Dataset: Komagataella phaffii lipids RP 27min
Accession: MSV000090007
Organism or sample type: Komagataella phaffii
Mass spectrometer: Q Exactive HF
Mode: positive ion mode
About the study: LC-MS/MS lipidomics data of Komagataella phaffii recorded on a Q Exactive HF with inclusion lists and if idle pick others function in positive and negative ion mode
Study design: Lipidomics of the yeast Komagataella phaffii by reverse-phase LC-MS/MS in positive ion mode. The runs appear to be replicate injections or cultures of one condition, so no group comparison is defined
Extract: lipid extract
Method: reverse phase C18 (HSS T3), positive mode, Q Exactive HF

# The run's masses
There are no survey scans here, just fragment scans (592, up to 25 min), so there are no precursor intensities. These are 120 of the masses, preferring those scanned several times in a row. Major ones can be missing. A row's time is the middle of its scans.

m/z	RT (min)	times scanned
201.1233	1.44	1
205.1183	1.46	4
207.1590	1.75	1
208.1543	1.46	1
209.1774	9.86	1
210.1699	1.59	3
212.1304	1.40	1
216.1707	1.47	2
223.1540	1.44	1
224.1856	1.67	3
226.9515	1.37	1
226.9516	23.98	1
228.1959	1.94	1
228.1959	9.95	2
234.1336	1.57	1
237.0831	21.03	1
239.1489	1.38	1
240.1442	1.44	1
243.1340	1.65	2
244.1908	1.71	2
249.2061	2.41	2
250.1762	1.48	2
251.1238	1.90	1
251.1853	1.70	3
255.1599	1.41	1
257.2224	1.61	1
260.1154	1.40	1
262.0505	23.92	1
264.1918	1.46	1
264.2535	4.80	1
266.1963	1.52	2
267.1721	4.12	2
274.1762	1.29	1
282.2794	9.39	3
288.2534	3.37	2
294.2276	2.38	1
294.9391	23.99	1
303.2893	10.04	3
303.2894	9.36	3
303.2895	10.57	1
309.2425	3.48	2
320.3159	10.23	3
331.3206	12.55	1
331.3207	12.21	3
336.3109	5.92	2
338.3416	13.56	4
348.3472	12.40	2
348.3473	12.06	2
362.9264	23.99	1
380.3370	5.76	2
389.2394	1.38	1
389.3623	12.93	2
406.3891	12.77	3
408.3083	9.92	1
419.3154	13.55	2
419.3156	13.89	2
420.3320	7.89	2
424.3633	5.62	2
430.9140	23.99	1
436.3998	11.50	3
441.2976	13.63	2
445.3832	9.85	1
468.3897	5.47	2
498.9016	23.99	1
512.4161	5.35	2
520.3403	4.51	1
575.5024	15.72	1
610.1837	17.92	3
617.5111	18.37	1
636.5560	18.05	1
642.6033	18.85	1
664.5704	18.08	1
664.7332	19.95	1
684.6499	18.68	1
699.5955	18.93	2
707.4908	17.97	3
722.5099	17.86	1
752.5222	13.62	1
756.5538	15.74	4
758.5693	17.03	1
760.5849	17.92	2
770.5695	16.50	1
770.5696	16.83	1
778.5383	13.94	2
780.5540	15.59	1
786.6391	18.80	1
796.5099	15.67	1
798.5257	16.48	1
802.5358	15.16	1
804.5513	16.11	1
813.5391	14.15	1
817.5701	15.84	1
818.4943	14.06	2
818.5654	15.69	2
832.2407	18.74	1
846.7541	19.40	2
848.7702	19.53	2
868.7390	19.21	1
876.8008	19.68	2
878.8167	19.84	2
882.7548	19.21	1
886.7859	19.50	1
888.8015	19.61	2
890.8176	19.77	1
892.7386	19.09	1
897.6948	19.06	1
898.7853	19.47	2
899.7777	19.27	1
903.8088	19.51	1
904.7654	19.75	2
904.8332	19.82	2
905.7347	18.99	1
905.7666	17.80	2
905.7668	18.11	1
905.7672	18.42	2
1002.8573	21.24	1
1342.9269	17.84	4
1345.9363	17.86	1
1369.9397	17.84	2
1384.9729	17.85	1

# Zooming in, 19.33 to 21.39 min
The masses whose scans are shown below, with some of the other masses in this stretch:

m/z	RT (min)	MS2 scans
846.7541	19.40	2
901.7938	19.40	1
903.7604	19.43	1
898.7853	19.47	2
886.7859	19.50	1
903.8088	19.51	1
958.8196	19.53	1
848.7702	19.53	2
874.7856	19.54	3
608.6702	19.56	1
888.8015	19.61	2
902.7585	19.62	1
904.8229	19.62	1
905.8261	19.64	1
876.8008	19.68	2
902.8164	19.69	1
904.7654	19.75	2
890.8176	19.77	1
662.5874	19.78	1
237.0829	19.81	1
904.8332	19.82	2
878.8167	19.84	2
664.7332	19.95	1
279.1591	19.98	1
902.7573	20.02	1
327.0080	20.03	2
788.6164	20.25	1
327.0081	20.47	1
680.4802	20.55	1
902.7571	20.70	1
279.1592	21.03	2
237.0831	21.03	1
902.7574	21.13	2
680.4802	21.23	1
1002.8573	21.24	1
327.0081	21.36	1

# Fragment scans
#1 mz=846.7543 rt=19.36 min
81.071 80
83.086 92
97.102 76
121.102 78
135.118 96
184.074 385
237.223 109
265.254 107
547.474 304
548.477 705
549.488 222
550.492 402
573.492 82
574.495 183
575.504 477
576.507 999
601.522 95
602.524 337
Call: By mass alone: 135.118 C10H15+, 121.102 C9H13+, 97.102 C7H13+, 83.086 C6H11+, 81.071 C6H9+.

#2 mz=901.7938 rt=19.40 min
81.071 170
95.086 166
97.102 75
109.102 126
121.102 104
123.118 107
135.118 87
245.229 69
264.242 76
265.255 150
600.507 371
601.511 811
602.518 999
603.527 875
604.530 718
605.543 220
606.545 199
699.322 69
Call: By mass alone: 135.118 C10H15+, 123.118 C9H15+, 121.102 C9H13+, 109.102 C8H13+, 97.102 C7H13+, 95.086 C7H11+, 81.071 C6H9+.

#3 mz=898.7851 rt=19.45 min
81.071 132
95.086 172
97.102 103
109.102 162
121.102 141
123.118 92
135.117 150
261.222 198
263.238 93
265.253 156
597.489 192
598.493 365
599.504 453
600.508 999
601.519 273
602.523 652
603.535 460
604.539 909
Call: By mass alone: 123.118 C9H15+, 121.102 C9H13+, 109.102 C8H13+, 97.102 C7H13+, 95.086 C7H11+, 81.071 C6H9+.

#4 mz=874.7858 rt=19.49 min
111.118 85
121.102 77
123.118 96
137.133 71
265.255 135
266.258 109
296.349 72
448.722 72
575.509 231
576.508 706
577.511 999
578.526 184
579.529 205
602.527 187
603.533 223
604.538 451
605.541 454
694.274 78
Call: Composition C55H104NO6+; not identified further. Likely class: Glycerolipids.
Peak formulas, by exact mass: 111.118 = C8H15+ | 121.102 = C9H13+ | 123.118 = C9H15+ | 137.133 = C10H17+ | 265.255 = C18H33O+ | 575.509 = C37H67O4+ | 577.511 = C36H67NO4+• | 604.538 = C38H70NO4+ | 605.541 = C38H71NO4+•

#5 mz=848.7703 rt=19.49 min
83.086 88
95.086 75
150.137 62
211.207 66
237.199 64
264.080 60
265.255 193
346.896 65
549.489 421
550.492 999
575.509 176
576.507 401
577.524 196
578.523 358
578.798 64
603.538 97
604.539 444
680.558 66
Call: Lipid: TG 50:2 (C53H98O6, [M+NH4]+). Sum composition; the individual chains are not resolved.
Peak formulas, by exact mass: 83.086 = C6H11+ | 95.086 = C7H11+ | 211.207 = C14H27O+ | 265.255 = C18H33O+ | 575.509 = C37H67O4+ | 577.524 = C37H69O4+ | 603.538 = C39H71O4+

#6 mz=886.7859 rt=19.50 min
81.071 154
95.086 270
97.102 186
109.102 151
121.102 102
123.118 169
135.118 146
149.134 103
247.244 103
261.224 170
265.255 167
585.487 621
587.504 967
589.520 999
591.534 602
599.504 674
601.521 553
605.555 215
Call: Composition C56H104NO6+; not identified further.

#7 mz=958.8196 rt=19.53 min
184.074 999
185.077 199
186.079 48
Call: Best ion formula, uncertain: C56H113NO8P+.

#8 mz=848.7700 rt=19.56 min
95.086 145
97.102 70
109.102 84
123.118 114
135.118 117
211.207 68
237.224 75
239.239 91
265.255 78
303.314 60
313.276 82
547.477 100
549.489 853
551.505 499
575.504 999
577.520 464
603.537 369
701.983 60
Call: triacylglycerol; TG 50:2; C53H98O6; [M+NH4]+.
Peak formulas, by exact mass: 95.086 = C7H11+ | 97.102 = C7H13+ | 109.102 = C8H13+ | 123.118 = C9H15+ | 135.118 = C10H15+ | 211.207 = C14H27O+ | 237.224 = C16H29O+ | 239.239 = C16H31O+ | 265.255 = C18H33O+ | 313.276 = C19H37O3+ | 547.477 = C35H63O4+

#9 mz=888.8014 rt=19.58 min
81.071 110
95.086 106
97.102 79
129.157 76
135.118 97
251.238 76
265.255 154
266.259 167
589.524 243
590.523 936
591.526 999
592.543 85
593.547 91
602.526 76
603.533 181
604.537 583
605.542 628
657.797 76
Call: Composition C56H106NO6+; not identified further. Likely class: Glycerolipids.
Peak formulas, by exact mass: 81.071 = C6H9+ | 95.086 = C7H11+ | 97.102 = C7H13+ | 135.118 = C10H15+ | 251.238 = C17H31O+ | 265.255 = C18H33O+ | 589.524 = C38H69O4+ | 591.526 = C37H69NO4+• | 604.537 = C38H70NO4+ | 605.542 = C38H71NO4+•

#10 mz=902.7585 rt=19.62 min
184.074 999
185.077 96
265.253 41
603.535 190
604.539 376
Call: Fragments are those of a phosphatidylcholine. Mass fits PC 44:0, C52H104NO8P, as [M+H]+.

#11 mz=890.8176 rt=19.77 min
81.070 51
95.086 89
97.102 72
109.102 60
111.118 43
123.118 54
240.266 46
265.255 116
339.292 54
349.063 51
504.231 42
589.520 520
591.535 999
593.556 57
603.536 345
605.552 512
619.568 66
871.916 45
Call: Best ion formula, uncertain: C56H108NO6+. This spectrum alone may not be enough to confirm it.

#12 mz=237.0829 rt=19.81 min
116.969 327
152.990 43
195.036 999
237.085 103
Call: Reads as inorganic or metal-containing ion.

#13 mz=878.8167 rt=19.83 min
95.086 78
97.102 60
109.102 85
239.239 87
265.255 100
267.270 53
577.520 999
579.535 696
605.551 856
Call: Composition C55H108NO6+; not identified further.

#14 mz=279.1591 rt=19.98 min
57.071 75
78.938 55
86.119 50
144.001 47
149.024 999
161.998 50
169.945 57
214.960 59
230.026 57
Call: Ion C16H23O4+, likely [M+H]+ of C16H22O4; structure open.

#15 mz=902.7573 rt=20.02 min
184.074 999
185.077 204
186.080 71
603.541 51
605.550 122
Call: phosphatidylcholine; PC 44:0; C52H104NO8P; [M+H]+.

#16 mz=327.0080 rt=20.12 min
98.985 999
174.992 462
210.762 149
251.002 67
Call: Best ion formula, uncertain: C9H19Cl3O4P+. This spectrum alone may not be enough to confirm it.

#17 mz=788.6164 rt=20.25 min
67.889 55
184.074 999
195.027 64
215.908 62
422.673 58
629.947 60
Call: [M+H]+ of PC 36:1, C44H86NO8P (rule-based lipid annotation).

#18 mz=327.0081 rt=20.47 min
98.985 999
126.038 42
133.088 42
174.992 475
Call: Best ion formula, uncertain: C9H19Cl3O4P+. This spectrum alone may not be enough to confirm it.

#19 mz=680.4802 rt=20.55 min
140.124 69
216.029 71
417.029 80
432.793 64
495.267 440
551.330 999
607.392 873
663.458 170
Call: Best ion formula, uncertain: C42H67NO4P+. This spectrum alone may not be enough to confirm it.

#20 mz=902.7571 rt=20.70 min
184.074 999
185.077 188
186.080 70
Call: PC 44:0, C52H104NO8P, [M+H]+; phosphatidylcholine by its class-specific fragments. Sum composition; the individual chains are not resolved.

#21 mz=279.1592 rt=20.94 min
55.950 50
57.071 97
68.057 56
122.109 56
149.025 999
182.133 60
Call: Ion C16H23O4+, likely [M+H]+ of C16H22O4; structure open. Likely class: Benzene and substituted derivatives.
Peak formulas, by exact mass: 57.071 = C4H9+ | 149.025 = C8H5O3+

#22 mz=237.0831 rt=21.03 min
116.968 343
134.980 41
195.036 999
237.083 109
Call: Reads as inorganic or metal-containing ion.

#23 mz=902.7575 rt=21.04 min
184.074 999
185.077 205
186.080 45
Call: phosphatidylcholine; PC 44:0; C52H104NO8P; [M+H]+.

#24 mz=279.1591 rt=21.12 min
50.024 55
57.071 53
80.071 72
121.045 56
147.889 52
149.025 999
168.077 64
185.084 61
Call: Ion C16H23O4+, likely [M+H]+ of C16H22O4; structure open. Likely class: Benzene and substituted derivatives.
Peak formulas, by exact mass: 57.071 = C4H9+ | 149.025 = C8H5O3+

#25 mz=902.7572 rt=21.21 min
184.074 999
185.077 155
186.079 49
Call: Level 3: PC 44:0 | C52H104NO8P | [M+H]+.

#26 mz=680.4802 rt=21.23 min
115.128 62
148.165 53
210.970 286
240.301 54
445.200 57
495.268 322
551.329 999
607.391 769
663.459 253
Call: Best ion formula, uncertain: C42H67NO4P+. This spectrum alone may not be enough to confirm it.

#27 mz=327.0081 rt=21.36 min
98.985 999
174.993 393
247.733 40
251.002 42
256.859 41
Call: Best ion formula, uncertain: C9H19Cl3O4P+. This spectrum alone may not be enough to confirm it.

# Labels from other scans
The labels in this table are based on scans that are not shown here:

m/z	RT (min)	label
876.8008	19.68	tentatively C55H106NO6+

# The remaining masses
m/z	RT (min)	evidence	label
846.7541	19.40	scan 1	unassigned
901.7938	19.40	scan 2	unassigned
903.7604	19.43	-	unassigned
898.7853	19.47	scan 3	unassigned
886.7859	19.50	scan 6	probably C56H104NO6+
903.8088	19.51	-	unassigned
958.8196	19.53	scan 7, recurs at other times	tentatively C56H113NO8P+ (perhaps background, or a peak's tail)
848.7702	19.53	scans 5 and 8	TG 50:2, C53H98O6 [M+NH4]+
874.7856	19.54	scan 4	C55H104NO6+
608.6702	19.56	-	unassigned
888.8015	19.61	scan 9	C56H106NO6+
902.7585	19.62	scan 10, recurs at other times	PC 44:0, C52H104NO8P [M+H]+ (perhaps background, or a peak's tail)
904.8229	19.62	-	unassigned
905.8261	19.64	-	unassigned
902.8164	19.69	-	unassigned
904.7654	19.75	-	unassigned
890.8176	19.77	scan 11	tentatively C56H108NO6+
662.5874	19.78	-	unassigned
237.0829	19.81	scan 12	probably an inorganic or metal-containing ion
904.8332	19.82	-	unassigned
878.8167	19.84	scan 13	probably C55H108NO6+
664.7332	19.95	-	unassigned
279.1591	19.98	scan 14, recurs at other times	probably C16H22O4 [M+H]+ (perhaps background, or a peak's tail)
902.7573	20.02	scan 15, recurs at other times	PC 44:0, C52H104NO8P [M+H]+ (perhaps background, or a peak's tail)
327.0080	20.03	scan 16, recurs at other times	tentatively C9H19Cl3O4P+ (perhaps background, or a peak's tail)
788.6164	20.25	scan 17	PC 36:1, C44H86NO8P [M+H]+
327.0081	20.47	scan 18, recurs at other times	tentatively C9H19Cl3O4P+ (perhaps background, or a peak's tail)
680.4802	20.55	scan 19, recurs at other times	tentatively C42H67NO4P+ (perhaps background, or a peak's tail)
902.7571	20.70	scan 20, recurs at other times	PC 44:0, C52H104NO8P [M+H]+ (perhaps background, or a peak's tail)
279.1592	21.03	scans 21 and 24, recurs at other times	probably C16H22O4 [M+H]+ (perhaps background, or a peak's tail)
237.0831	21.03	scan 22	probably an inorganic or metal-containing ion
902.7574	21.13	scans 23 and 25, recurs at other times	PC 44:0, C52H104NO8P [M+H]+ (perhaps background, or a peak's tail)
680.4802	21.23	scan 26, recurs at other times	tentatively C42H67NO4P+ (perhaps background, or a peak's tail)
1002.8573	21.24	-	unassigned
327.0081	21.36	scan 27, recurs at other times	tentatively C9H19Cl3O4P+ (perhaps background, or a peak's tail)